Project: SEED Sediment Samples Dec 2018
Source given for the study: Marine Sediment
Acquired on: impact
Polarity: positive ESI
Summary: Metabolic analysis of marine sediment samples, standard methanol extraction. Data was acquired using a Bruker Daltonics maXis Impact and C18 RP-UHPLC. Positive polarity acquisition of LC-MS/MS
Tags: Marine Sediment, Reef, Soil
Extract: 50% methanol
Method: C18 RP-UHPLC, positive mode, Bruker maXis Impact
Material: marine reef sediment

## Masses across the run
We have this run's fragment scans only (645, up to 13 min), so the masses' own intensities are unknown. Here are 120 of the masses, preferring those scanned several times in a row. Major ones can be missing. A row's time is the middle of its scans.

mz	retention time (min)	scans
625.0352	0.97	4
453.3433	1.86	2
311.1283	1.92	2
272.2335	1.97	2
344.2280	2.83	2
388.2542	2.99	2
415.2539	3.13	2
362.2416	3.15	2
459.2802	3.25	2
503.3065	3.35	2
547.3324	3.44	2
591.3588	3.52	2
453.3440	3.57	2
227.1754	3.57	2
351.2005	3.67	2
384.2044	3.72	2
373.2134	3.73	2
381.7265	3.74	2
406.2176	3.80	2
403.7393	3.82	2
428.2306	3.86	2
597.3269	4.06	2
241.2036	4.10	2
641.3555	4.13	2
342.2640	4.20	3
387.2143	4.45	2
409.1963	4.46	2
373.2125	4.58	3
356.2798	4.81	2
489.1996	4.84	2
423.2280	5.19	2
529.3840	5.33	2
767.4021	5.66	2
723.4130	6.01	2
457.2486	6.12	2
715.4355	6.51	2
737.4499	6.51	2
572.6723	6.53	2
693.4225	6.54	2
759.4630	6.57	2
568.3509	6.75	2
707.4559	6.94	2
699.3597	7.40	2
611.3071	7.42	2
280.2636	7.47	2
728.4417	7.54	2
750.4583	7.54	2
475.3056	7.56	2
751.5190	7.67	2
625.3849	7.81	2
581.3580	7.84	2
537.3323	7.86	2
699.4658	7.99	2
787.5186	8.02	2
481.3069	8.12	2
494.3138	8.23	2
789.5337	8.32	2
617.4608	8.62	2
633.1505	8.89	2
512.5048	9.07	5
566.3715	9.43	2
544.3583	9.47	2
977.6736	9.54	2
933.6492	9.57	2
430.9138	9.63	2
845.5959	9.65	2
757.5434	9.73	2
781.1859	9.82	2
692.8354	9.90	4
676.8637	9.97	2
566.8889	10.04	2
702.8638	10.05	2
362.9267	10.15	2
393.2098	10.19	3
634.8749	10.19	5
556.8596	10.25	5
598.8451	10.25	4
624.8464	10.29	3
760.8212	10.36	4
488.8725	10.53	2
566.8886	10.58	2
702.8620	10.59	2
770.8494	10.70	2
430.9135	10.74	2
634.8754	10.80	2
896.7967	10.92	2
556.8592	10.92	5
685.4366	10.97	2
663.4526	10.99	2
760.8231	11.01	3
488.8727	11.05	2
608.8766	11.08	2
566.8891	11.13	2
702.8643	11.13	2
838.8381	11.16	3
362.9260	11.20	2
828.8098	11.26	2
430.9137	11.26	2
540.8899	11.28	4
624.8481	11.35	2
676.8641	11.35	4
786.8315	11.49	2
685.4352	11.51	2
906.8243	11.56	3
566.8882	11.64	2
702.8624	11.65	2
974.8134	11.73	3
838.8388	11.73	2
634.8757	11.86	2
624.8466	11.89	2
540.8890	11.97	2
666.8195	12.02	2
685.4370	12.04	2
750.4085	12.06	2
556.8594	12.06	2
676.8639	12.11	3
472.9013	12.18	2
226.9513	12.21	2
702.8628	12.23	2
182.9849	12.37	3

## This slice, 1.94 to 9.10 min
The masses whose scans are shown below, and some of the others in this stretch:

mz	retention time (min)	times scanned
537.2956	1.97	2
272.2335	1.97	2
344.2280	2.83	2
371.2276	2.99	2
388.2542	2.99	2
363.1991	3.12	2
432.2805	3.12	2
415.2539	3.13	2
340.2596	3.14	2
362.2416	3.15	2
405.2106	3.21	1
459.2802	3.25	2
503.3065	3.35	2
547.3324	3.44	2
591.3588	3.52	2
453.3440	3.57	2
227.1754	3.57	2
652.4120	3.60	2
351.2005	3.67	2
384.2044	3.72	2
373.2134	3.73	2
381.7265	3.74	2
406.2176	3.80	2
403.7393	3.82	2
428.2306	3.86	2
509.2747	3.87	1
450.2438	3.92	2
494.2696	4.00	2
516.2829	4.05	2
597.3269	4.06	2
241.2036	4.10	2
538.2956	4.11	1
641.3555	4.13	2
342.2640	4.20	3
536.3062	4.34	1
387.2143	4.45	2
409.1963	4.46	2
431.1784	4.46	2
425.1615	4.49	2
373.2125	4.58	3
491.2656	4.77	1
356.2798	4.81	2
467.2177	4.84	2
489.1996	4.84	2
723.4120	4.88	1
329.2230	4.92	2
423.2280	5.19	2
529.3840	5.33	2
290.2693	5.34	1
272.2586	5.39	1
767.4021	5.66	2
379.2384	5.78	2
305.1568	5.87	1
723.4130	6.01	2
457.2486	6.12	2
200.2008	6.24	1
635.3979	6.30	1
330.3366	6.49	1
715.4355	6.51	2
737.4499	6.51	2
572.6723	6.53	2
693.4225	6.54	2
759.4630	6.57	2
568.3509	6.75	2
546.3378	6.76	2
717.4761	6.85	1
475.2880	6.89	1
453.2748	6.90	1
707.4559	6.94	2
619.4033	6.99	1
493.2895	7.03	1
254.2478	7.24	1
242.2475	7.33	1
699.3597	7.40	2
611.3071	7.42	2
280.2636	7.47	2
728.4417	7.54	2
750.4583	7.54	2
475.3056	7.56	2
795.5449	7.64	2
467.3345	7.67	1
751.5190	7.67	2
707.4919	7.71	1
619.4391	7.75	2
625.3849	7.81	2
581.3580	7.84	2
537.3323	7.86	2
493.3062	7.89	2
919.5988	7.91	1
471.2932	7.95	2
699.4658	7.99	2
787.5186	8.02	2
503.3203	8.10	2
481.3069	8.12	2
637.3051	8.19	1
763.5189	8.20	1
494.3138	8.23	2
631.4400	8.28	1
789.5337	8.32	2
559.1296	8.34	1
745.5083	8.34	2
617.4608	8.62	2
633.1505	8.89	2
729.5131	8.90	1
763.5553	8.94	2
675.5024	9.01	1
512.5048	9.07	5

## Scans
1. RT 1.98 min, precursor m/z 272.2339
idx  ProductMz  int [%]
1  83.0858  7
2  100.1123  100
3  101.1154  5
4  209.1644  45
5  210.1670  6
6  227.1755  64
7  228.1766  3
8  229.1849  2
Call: Neutral losses: C2H7N to 227.1755. By mass alone: 100.1123 C6H14N+, 83.0858 C6H11+. Formula candidates: C14H30N3O2+ 0.13. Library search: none.

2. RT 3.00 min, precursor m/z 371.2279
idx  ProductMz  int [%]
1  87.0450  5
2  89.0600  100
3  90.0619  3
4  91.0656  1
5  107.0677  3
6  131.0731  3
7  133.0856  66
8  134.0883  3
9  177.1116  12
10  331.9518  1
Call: [M+H]+ of C16H34O9: Octaethylene glycol, OCCOCCOCCOCCOCCOCCOCCOCCO. Confidence 0.92.
Assigned peaks:
89.0600 C4H9O2+ (*CCOCCO)
133.0856 C6H13O3+ (*CCOCCOCCO)
177.1116 C8H17O4+ (*CCOCCOCCOCCO)
Structure candidates for C16H34O9 [M+H]+, most likely first:
0.92 Octaethylene glycol, OCCOCCOCCOCCOCCOCCOCCOCCO
0.08 none of these

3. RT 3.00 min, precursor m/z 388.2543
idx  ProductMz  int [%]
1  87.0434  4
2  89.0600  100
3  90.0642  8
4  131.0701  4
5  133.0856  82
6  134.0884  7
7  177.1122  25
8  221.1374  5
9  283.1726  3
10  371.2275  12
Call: Elutes with scan 2, and the two masses fit one molecule, C16H34O9, as [M+H]+ there and [M+NH4]+ here. Likely Octaethylene glycol, OCCOCCOCCOCCOCCOCCOCCOCCO (C16H34O9, [M+NH4]+). Confidence 0.89.
Assigned peaks:
87.0434 C4H7O2+
89.0600 C4H9O2+ (*CCOCCO)
133.0856 C6H13O3+ (*CCOCCOCCO)
177.1122 C8H17O4+ (*CCOCCOCCOCCO)
371.2275 C16H35O9+ loss of NH3
Structure candidates for C16H34O9 [M+NH4]+, most likely first:
0.89 Octaethylene glycol, OCCOCCOCCOCCOCCOCCOCCOCCO
0.11 none of these

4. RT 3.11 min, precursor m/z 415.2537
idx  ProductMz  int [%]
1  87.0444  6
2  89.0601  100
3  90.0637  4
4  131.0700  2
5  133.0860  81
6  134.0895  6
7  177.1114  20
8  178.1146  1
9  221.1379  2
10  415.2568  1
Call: Neutral formula C18H38O10 ([M+H]+); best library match Nonaethylene glycol, SMILES O(CCOCCOCCOCCO)CCOCCOCCOCCOCCO.
Assigned peaks:
87.0444 C4H7O2+
89.0601 C4H9O2+ (*CCOCCO)
131.0700 C6H11O3+
133.0860 C6H13O3+ (*CCOCCOCCO)
177.1114 C8H17O4+ (*CCOCCOCCOCCO)
221.1379 C10H21O5+ (*CCOCCOCCOCCOCCO)
415.2568 C18H39O10+ (precursor)

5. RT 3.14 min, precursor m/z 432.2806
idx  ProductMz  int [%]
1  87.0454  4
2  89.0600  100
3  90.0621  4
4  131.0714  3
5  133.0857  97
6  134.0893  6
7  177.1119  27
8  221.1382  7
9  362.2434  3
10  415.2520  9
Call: Appears at about the same time as scan 4, and together they fit one molecule, C18H38O10, as [M+H]+ there and [M+NH4]+ here. Likely Nonaethylene glycol, OCCOCCOCCOCCOCCOCCOCCOCCOCCO (C18H38O10, [M+NH4]+). Confidence 0.88.
Assigned peaks:
89.0600 C4H9O2+ (*CCOCCO)
133.0857 C6H13O3+ (*CCOCCOCCO)
177.1119 C8H17O4+ (*CCOCCOCCOCCO)
221.1382 C10H21O5+ (*CCOCCOCCOCCOCCO)
415.2520 C18H39O10+ loss of NH3
Structure candidates for C18H38O10 [M+NH4]+, most likely first:
0.88 Nonaethylene glycol, OCCOCCOCCOCCOCCOCCOCCOCCOCCO
0.12 none of these

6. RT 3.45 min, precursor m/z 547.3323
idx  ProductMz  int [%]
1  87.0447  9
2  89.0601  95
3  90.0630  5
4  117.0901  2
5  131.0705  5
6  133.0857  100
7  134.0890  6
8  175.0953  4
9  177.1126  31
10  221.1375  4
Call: Likely dodecaethylene glycol, OCCOCCOCCOCCOCCOCCOCCOCCOCCOCCOCCOCCO (C24H50O13, [M+H]+). Confidence 0.83. Likely class: Organooxygen compounds.
Assigned peaks:
87.0447 C4H7O2+
89.0601 C4H9O2+ (*CCOCCO)
131.0705 C6H11O3+
133.0857 C6H13O3+ (*CCOCCOCCO)
175.0953 C8H15O4+
177.1126 C8H17O4+ (*CCOCCOCCOCCO)
221.1375 C10H21O5+ (*CCOCCOCCOCCOCCO)
Structure candidates for C24H50O13 [M+H]+, most likely first:
0.83 dodecaethylene glycol, OCCOCCOCCOCCOCCOCCOCCOCCOCCOCCOCCOCCO
0.17 none of these

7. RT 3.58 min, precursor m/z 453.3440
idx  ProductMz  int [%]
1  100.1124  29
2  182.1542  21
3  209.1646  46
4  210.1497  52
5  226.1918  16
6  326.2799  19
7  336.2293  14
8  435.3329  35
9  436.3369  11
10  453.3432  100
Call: Ion formula C24H45N4O4+; adduct and structure open. Confidence 1.00. Likely class: Lactams.
Assigned peaks:
100.1124 C6H14N+
182.1542 C11H20NO+
209.1646 C12H21N2O+
226.1918 C12H24N3O+
326.2799 C18H36N3O2+ loss of C6H9NO2
435.3329 C24H43N4O3+ loss of H2O
453.3432 C24H45N4O4+ (precursor)

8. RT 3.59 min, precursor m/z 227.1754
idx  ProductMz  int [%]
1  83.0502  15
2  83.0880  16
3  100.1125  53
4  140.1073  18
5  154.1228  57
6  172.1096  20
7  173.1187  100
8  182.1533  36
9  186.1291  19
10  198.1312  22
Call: Ion formula probably C12H23N2O2+. Confidence 0.66.
Assigned peaks:
100.1125 C6H14N+ loss of C6H9NO2
140.1073 C8H14NO+ loss of C4H9NO
154.1228 C9H16NO+ loss of C3H7NO
173.1187 C12H15N+•
182.1533 C11H20NO+ loss of CH3NO

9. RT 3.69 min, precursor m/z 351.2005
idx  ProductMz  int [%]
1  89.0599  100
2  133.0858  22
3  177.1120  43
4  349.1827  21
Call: Ion formula probably C16H31O8+. Confidence 0.69.
Assigned peaks:
89.0599 C4H9O2+
133.0858 C6H13O3+
177.1120 C8H17O4+ loss of C8H14O4

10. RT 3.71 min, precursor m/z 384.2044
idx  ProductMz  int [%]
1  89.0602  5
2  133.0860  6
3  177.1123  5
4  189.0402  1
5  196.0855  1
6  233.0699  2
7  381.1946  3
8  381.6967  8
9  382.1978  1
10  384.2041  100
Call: By mass alone: 133.0860 C6H13O3+. Formula: undetermined. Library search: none.

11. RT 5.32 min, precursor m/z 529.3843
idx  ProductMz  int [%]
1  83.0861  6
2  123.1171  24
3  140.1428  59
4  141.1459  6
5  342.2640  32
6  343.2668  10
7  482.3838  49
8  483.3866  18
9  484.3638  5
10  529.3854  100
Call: Ion formula probably C28H53N2O7+. Confidence 0.58.
Assigned peaks:
83.0861 C6H11+
123.1171 C9H15+
140.1428 C9H18N+
342.2640 C19H36NO4+ loss of C9H17NO3
484.3638 C27H50NO6+ loss of CH3NO
529.3854 C28H53N2O7+ (precursor)

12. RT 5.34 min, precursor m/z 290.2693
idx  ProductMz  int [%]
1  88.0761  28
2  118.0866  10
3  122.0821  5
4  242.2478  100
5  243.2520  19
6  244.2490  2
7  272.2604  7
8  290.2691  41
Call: Ion formula probably C16H36NO3+. Confidence 0.50.
Assigned peaks:
88.0761 C4H10NO+
118.0866 C5H12NO2+ loss of C11H24O
242.2478 C15H32NO+ loss of CH4O2
290.2691 C16H36NO3+ (precursor)
Structure candidates for C16H36NO3 [M]+, most likely first:
0.43 dodecyl-hydroxy-bis(2-hydroxyethyl)azanium, CCCCCCCCCCCC[N+](O)(CCO)CCO
0.57 none of these

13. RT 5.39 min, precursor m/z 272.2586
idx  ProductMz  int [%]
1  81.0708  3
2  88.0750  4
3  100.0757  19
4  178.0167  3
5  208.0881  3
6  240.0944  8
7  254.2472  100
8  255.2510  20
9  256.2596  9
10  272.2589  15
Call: Ion formula probably C16H34NO2+. This scan alone may not settle the call. Confidence 0.88.
Assigned peaks:
88.0750 C4H10NO+ loss of C12H24O
100.0757 C5H10NO+ loss of C11H24O
254.2472 C16H32NO+ loss of H2O
272.2589 C16H34NO2+ (precursor)

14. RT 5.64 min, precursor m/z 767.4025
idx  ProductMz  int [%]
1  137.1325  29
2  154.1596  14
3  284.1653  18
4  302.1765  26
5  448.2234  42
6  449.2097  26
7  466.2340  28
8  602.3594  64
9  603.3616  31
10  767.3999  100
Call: C44H55N4O8+; most likely C44H54N4O8 as [M+H]+. No structure assigned. Confidence 0.81.
Assigned peaks:
137.1325 C10H17+
154.1596 C10H20N+
302.1765 C21H22N2+•
448.2234 C26H30N3O4+
449.2097 C31H29O3+
466.2340 C26H32N3O5+
767.3999 C44H55N4O8+ (precursor)

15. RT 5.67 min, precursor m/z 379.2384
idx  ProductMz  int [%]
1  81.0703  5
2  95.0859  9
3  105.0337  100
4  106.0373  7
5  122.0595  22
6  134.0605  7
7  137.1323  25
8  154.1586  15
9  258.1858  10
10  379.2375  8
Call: [M+H]+ of C24H30N2O2; best candidate, uncertain: N-[(5-benzamido-1,3,3-trimethylcyclohexyl)methyl]benzamide, CC1(C)CC(NC(=O)c2ccccc2)CC(C)(CNC(=O)c2ccccc2)C1. Confidence 0.65.
Assigned peaks:
81.0703 C6H9+
95.0859 C7H11+
105.0337 C7H5O+
122.0595 C7H8NO+
134.0605 C8H8NO+
137.1323 C10H17+
154.1586 C10H20N+
258.1858 C17H24NO+ loss of C7H7NO
379.2375 C24H31N2O2+ (precursor)
Structure candidates for C24H30N2O2 [M+H]+, most likely first:
0.65 N-[(5-benzamido-1,3,3-trimethylcyclohexyl)methyl]benzamide, CC1(C)CC(NC(=O)c2ccccc2)CC(C)(CNC(=O)c2ccccc2)C1
0.04 N-[4-(2-benzamidopropan-2-yl)-1-methylcyclohexyl]benzamide, CC1(NC(=O)c2ccccc2)CCC(C(C)(C)NC(=O)c2ccccc2)CC1
0.31 none of these

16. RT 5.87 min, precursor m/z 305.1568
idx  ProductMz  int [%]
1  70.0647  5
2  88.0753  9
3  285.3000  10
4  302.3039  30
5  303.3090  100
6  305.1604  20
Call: By mass alone: 88.0753 C4H10NO+, 70.0647 C4H8N+. Formula: undetermined. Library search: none.

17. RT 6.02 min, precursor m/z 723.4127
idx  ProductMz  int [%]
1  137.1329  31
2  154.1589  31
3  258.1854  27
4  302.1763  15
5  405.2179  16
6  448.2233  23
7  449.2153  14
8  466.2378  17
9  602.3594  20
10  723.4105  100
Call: C43H55N4O6+; most likely C43H54N4O6 as [M+H]+. No structure assigned. Confidence 0.80.
Assigned peaks:
137.1329 C10H17+
154.1589 C10H20N+
258.1854 C17H24NO+
302.1763 C21H22N2+•
405.2179 C25H29N2O3+
448.2233 C26H30N3O4+
466.2378 C31H32NO3+
723.4105 C43H55N4O6+ (precursor)

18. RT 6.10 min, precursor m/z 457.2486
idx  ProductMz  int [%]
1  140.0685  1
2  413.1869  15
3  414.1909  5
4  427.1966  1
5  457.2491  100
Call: Ion formula C29H33N2O3+; adduct and structure open. Confidence 0.98.
Assigned peaks:
413.1869 C26H25N2O3+ loss of C3H8
457.2491 C29H33N2O3+ (precursor)
Structure candidates, most likely first:
0.26 CCN(CC)c1ccc2c(-c3ccccc3C(=O)OC)c3ccc(=[N+](CC)CC)cc-3oc2c1 as [M]+
0.04 CCN(CC)c1ccc2c(c1)Oc1cc(N(CC)CC)ccc1C21OC(=O)c2cc(C)ccc21 as [M+H]+
0.70 none of these

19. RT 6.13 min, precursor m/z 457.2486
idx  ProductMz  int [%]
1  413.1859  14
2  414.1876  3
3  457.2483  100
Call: Ion formula C29H33N2O3+; adduct and structure open. Confidence 0.98.
Assigned peaks:
413.1859 C26H25N2O3+ loss of C3H8
457.2483 C29H33N2O3+ (precursor)
Structure candidates, most likely first:
0.17 CCN(CC)c1ccc2c(-c3ccccc3C(=O)OC)c3ccc(=[N+](CC)CC)cc-3oc2c1 as [M]+
0.10 CCN(CC)c1ccc2c(c1)Oc1cc(N(CC)CC)ccc1C21OC(=O)c2cc(C)ccc21 as [M+H]+
0.05 CCN(CC)c1ccc2c(c1)Oc1cc(C)c(N(CC)CC)cc1C21OC(=O)c2ccccc21 as [M+H]+
0.68 none of these

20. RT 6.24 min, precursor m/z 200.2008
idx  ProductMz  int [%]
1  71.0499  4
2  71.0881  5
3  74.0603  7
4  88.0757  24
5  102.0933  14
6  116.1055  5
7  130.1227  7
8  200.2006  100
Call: C12H26NO+; most likely C12H25NO as [M+H]+. No structure assigned. This scan alone may not settle the call. Confidence 0.91.
Assigned peaks:
71.0499 C4H7O+ loss of C8H19N
74.0603 C3H8NO+ loss of C9H18
88.0757 C4H10NO+ loss of C8H16
130.1227 C7H16NO+ loss of C5H10
200.2006 C12H26NO+ (precursor)
Structure candidates for C12H25NO [M+H]+, most likely first:
0.37 Dodecanamide, CCCCCCCCCCCC(N)=O
0.63 none of these

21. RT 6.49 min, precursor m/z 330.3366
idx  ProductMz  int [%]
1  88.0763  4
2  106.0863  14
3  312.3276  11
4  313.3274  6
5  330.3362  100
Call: Ion formula C20H44NO2+; adduct and structure open. Confidence 1.00.
Assigned peaks:
88.0763 C4H10NO+
106.0863 C4H12NO2+
330.3362 C20H44NO2+ (precursor)

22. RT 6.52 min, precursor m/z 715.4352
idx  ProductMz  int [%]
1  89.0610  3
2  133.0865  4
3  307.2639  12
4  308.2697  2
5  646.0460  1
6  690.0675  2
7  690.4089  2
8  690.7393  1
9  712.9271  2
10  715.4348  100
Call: Formula: undetermined. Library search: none.

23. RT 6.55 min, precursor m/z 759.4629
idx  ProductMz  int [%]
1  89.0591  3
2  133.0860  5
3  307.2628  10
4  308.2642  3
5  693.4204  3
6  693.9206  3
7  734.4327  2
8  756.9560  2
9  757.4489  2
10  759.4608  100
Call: By mass alone: 133.0860 C6H13O3+, 89.0591 C4H9O2+. Formula: undetermined. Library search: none.

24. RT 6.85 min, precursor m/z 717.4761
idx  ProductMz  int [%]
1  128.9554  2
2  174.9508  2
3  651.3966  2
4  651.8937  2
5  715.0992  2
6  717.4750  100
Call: Ion formula probably C44H66N2O4P+. This scan alone may not settle the call.

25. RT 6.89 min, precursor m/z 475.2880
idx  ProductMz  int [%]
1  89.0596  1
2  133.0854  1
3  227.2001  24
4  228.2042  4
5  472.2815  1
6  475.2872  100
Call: Formula candidates: C28H43O4S+ 0.52. Top candidate: [M+H]+ of C28H42O4S. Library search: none.

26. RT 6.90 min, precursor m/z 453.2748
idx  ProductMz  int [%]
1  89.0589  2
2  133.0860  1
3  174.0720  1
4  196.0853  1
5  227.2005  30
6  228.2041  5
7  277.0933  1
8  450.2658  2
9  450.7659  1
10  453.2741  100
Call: [M+H]+ of C27H36N2O4; best candidate, uncertain: Repaglinide, CCOc1cc(CC(=O)NC(CC(C)C)c2ccccc2N2CCCCC2)ccc1C(=O)O. This scan alone may not settle the call. Confidence 0.56.
Assigned peaks:
227.2005 C14H27O2+
453.2741 C27H37N2O4+ (precursor)
Structure candidates for C27H36N2O4 [M+H]+, most likely first:
0.56 Repaglinide, CCOc1cc(CC(=O)NC(CC(C)C)c2ccccc2N2CCCCC2)ccc1C(=O)O
0.44 none of these

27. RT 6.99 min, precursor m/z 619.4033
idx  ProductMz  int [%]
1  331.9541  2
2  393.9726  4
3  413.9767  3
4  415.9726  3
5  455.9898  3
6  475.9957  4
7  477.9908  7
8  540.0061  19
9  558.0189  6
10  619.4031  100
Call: Ion formula probably C30H60NaO11+.

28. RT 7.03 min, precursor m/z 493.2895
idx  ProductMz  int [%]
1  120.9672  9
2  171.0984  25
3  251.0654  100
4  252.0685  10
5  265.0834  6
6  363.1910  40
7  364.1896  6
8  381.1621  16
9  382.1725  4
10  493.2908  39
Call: C22H47NaO8P+; most likely C22H47O8P as [M+Na]+. No structure assigned. Confidence 0.82.
Assigned peaks:
171.0984 C7H16NaO3+
251.0654 C7H17NaO6P+
363.1910 C15H33NaO6P+ loss of C7H14O2
493.2908 C22H47NaO8P+ (precursor)

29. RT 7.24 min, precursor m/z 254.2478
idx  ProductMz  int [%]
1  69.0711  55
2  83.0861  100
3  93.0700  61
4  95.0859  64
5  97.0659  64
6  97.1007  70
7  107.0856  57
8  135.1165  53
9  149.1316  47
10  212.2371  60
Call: C16H32NO+; most likely C16H31NO as [M+H]+. No structure assigned. Confidence 0.73.
Assigned peaks:
83.0861 C6H11+ loss of C10H21NO
93.0700 C7H9+
95.0859 C7H11+ loss of C9H21NO
97.1007 C7H13+ loss of C9H19NO
107.0856 C8H11+
135.1165 C10H15+
212.2371 C14H30N+ loss of C2H2O

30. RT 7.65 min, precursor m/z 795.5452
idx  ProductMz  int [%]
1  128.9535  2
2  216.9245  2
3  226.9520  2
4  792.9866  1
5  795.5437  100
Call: Ion formula probably C39H80NaO14+. This ion alone may not settle the call.

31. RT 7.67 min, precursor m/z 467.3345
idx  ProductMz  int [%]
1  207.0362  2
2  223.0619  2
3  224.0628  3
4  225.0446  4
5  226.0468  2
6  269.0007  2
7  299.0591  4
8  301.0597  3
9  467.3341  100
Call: Reads as siloxane background ion. Confidence 0.95.

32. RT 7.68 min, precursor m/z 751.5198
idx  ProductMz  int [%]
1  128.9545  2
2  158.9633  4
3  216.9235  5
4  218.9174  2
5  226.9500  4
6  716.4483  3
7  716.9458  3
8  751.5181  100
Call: Ion formula probably C37H76NaO13+. This ion alone may not settle the call.

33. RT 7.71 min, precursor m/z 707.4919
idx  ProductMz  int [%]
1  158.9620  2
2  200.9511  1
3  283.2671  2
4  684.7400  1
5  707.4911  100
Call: Ion formula probably C35H72NaO12+. This ion alone may not settle the call.

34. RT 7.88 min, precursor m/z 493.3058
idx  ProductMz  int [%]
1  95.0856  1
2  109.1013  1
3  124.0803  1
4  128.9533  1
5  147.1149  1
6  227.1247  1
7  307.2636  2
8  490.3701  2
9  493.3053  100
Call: Ion formula probably C30H41N2O4+. This scan alone may not settle the call.

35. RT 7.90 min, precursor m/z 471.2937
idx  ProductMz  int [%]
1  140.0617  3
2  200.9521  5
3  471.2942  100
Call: Ion formula probably C25H43O8+. This scan alone may not settle the call.

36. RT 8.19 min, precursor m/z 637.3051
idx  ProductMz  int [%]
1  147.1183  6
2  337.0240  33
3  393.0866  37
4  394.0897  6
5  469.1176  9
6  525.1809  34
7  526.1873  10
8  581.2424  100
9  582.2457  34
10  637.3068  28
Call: Ion formula probably C33H51O8P2+. Confidence 0.58.
Assigned peaks:
337.0240 C11H15O8P2+
393.0866 C15H23O8P2+
469.1176 C21H27O8P2+ loss of C12H24
525.1809 C25H35O8P2+ loss of C8H16
581.2424 C29H43O8P2+ loss of C4H8
637.3068 C33H51O8P2+ (precursor)
Structure candidates for C33H50O8P2 [M+H]+, most likely first:
0.47 CC(C)(C)c1ccc(OP2(=O)OCC3(CO2)COP(=O)(Oc2ccc(C(C)(C)C)cc2C(C)(C)C)OC3)c(C(C)(C)C)c1
0.53 none of these

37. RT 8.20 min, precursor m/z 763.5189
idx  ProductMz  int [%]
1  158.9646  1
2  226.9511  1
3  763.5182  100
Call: Ion formula probably C38H76NaO13+. This scan alone may not settle the call.

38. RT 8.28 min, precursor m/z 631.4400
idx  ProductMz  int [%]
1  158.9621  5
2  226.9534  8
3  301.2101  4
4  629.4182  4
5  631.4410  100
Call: Ion formula probably C32H64NaO10+. This ion alone may not settle the call.

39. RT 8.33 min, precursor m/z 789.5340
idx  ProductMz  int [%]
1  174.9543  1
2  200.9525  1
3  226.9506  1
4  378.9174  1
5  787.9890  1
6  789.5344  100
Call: Ion formula probably C40H78NaO13+. This ion alone may not settle the call.

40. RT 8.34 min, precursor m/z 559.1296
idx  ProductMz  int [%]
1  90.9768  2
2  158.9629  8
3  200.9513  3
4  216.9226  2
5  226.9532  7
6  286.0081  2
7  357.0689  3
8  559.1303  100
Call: Reads as siloxane background ion. This scan alone may not settle the call. Confidence 0.76.

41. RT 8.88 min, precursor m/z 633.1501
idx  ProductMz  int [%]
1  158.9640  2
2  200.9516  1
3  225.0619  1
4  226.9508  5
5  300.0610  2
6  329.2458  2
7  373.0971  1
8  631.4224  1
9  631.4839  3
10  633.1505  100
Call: Ion formula probably C33H31Cl2N4O3S+. This scan alone may not settle the call.

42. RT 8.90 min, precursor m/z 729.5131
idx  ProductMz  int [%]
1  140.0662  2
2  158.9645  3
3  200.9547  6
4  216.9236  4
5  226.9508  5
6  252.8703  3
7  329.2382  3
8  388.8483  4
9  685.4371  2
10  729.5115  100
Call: Ion formula probably C38H74NaO11+. This ion alone may not settle the call.

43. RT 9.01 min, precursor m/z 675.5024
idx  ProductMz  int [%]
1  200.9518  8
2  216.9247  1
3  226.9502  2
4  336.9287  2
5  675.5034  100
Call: Reads as inorganic or metal-containing ion. Confidence 0.80.

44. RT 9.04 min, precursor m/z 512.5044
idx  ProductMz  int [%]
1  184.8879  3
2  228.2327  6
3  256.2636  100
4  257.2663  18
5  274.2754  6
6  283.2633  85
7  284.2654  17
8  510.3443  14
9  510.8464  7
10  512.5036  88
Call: Ion formula C32H66NO3+; adduct and structure open. This scan alone may not settle the call. Confidence 0.96.
Assigned peaks:
228.2327 C14H30NO+
256.2636 C16H34NO+
283.2633 C18H35O2+
512.5036 C32H66NO3+ (precursor)

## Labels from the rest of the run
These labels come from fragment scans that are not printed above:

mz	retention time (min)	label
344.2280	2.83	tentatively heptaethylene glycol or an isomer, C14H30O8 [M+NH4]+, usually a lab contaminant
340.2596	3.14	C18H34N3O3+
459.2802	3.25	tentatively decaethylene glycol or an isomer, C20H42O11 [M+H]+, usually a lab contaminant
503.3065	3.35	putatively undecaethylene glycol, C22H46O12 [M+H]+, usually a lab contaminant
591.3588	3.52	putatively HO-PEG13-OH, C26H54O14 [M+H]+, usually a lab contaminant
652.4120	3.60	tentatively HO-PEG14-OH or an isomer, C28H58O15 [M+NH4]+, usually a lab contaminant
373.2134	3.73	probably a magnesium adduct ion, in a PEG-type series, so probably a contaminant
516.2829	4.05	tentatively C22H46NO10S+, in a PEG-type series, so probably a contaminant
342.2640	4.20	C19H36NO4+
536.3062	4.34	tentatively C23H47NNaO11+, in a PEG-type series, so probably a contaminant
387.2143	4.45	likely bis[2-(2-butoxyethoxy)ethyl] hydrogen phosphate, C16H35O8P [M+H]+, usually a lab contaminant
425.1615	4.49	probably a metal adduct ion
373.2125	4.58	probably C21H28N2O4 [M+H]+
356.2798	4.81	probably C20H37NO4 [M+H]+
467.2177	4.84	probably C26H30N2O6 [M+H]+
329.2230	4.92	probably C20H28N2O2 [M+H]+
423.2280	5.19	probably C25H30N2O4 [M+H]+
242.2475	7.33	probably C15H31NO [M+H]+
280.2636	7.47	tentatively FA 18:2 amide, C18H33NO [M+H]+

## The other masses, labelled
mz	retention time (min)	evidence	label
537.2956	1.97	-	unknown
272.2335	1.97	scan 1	unknown
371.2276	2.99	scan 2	Octaethylene glycol, C16H34O9 [M+H]+, usually a lab contaminant
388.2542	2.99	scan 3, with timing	probably [M+NH4]+ of the molecule that gives 371.2276 (Octaethylene glycol), usually a lab contaminant
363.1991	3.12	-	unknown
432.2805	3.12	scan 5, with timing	probably [M+NH4]+ of the molecule that gives 415.2539 (putatively Nonaethylene glycol), usually a lab contaminant
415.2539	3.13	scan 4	putatively Nonaethylene glycol, C18H38O10 [M+H]+, usually a lab contaminant
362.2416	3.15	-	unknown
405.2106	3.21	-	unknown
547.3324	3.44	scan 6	likely dodecaethylene glycol, C24H50O13 [M+H]+, usually a lab contaminant
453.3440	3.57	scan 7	C24H45N4O4+
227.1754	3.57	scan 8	tentatively C12H23N2O2+
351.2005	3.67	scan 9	tentatively C16H31O8+, in a PEG-type series, so probably a contaminant
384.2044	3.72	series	probably an ethoxylated polymer, one of a series with steps of C2H4O
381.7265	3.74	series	probably an ethoxylated polymer, one of a series with steps of C2H4O
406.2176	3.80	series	probably an ethoxylated polymer, one of a series with steps of C2H4O
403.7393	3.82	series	probably an ethoxylated polymer, one of a series with steps of C2H4O
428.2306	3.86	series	probably an ethoxylated polymer, one of a series with steps of C2H4O
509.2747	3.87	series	probably an ethoxylated polymer, one of a series with steps of C2H4O
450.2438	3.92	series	probably an ethoxylated polymer, one of a series with steps of C2H4O
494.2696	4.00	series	probably an ethoxylated polymer, one of a series with steps of C2H4O
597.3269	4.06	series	probably an ethoxylated polymer, one of a series with steps of C2H4O
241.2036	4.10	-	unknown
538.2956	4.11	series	probably an ethoxylated polymer, one of a series with steps of C2H4O
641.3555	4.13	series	probably an ethoxylated polymer, one of a series with steps of C2H4O
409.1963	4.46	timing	probably [M+Na]+ of the molecule that gives 387.2143 (C16H35O8P), usually a lab contaminant
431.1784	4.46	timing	probably [M+2Na-H]+ of the molecule that gives 387.2143 (C16H35O8P), usually a lab contaminant
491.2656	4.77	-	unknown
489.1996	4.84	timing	probably [M+Na]+ of the molecule that gives 467.2177 (C26H30N2O6)
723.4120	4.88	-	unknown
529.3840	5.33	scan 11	tentatively C28H53N2O7+
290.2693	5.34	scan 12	tentatively C16H36NO3+
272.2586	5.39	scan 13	tentatively C16H34NO2+
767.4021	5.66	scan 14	probably C44H54N4O8 [M+H]+
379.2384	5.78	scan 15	tentatively N-[(5-benzamido-1,3,3-trimethylcyclohexyl)methyl]benzamide, C24H30N2O2 [M+H]+, usually a lab contaminant
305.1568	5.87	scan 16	unknown
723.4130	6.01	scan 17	probably C43H54N4O6 [M+H]+
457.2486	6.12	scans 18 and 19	C29H33N2O3+
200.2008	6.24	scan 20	probably C12H25NO [M+H]+
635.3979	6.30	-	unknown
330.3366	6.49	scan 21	C20H44NO2+
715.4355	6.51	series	probably an ethoxylated polymer, one of a series with steps of C2H4O
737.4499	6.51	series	probably an ethoxylated polymer, one of a series with steps of C2H4O
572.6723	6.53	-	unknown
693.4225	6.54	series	probably an ethoxylated polymer, one of a series with steps of C2H4O
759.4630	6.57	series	probably an ethoxylated polymer, one of a series with steps of C2H4O
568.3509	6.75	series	probably an ethoxylated polymer, one of a series with steps of C2H4O
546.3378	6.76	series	probably an ethoxylated polymer, one of a series with steps of C2H4O
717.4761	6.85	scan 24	tentatively C44H66N2O4P+
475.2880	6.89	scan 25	unknown
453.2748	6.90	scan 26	tentatively Repaglinide, C27H36N2O4 [M+H]+
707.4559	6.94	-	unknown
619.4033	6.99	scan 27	tentatively C30H60NaO11+
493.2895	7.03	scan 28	probably C22H47O8P [M+Na]+
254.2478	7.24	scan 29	probably C16H31NO [M+H]+
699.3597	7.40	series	probably an ethoxylated polymer, one of a series with steps of C2H4O
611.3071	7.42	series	probably an ethoxylated polymer, one of a series with steps of C2H4O
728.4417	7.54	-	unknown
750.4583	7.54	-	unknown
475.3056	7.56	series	probably an ethoxylated polymer, one of a series with steps of C2H4O
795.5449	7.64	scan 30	tentatively C39H80NaO14+
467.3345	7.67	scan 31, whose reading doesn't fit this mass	unknown
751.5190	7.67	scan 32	tentatively C37H76NaO13+
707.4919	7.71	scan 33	tentatively C35H72NaO12+
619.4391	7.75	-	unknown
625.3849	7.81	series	probably an ethoxylated polymer, one of a series with steps of C2H4O
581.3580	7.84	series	probably an ethoxylated polymer, one of a series with steps of C2H4O
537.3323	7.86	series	probably an ethoxylated polymer, one of a series with steps of C2H4O
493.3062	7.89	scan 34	tentatively C30H41N2O4+
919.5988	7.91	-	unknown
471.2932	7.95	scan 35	tentatively C25H43O8+, in a PEG-type series, so probably a contaminant
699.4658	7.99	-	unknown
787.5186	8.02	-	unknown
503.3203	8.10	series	probably an ethoxylated polymer, one of a series with steps of C2H4O
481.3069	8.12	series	probably an ethoxylated polymer, one of a series with steps of C2H4O
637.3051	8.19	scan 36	tentatively C33H51O8P2+
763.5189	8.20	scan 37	tentatively C38H76NaO13+, in a PEG-type series, so probably a contaminant
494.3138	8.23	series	probably an ethoxylated polymer, one of a series with steps of C2H4O
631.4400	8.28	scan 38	tentatively C32H64NaO10+, in a PEG-type series, so probably a contaminant
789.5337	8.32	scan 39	tentatively C40H78NaO13+
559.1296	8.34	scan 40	probably a siloxane background ion
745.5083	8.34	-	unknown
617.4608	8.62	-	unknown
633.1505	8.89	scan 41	tentatively C33H31Cl2N4O3S+
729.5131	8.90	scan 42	tentatively C38H74NaO11+
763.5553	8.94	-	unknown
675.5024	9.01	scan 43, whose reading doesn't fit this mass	unknown
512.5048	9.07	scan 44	probably C32H66NO3+

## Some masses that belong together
- At 2.99 min, 2 masses probably come from one molecule, Octaethylene glycol (C16H34O9), usually a lab contaminant: 371.2276 [M+H]+ and 388.2542 [M+NH4]+.
- At 3.13 min, 2 masses probably come from one molecule, putatively Nonaethylene glycol (C18H38O10), usually a lab contaminant: 415.2539 [M+H]+ and 432.2805 [M+NH4]+.
- At 4.45 min, 3 masses probably come from one molecule, likely bis[2-(2-butoxyethoxy)ethyl] hydrogen phosphate (C16H35O8P), usually a lab contaminant: 387.2143 [M+H]+, 409.1963 [M+Na]+ and 431.1784 [M+2Na-H]+.
- At 4.84 min, 2 masses probably come from one molecule, C26H30N2O6: 467.2177 [M+H]+ and 489.1996 [M+Na]+.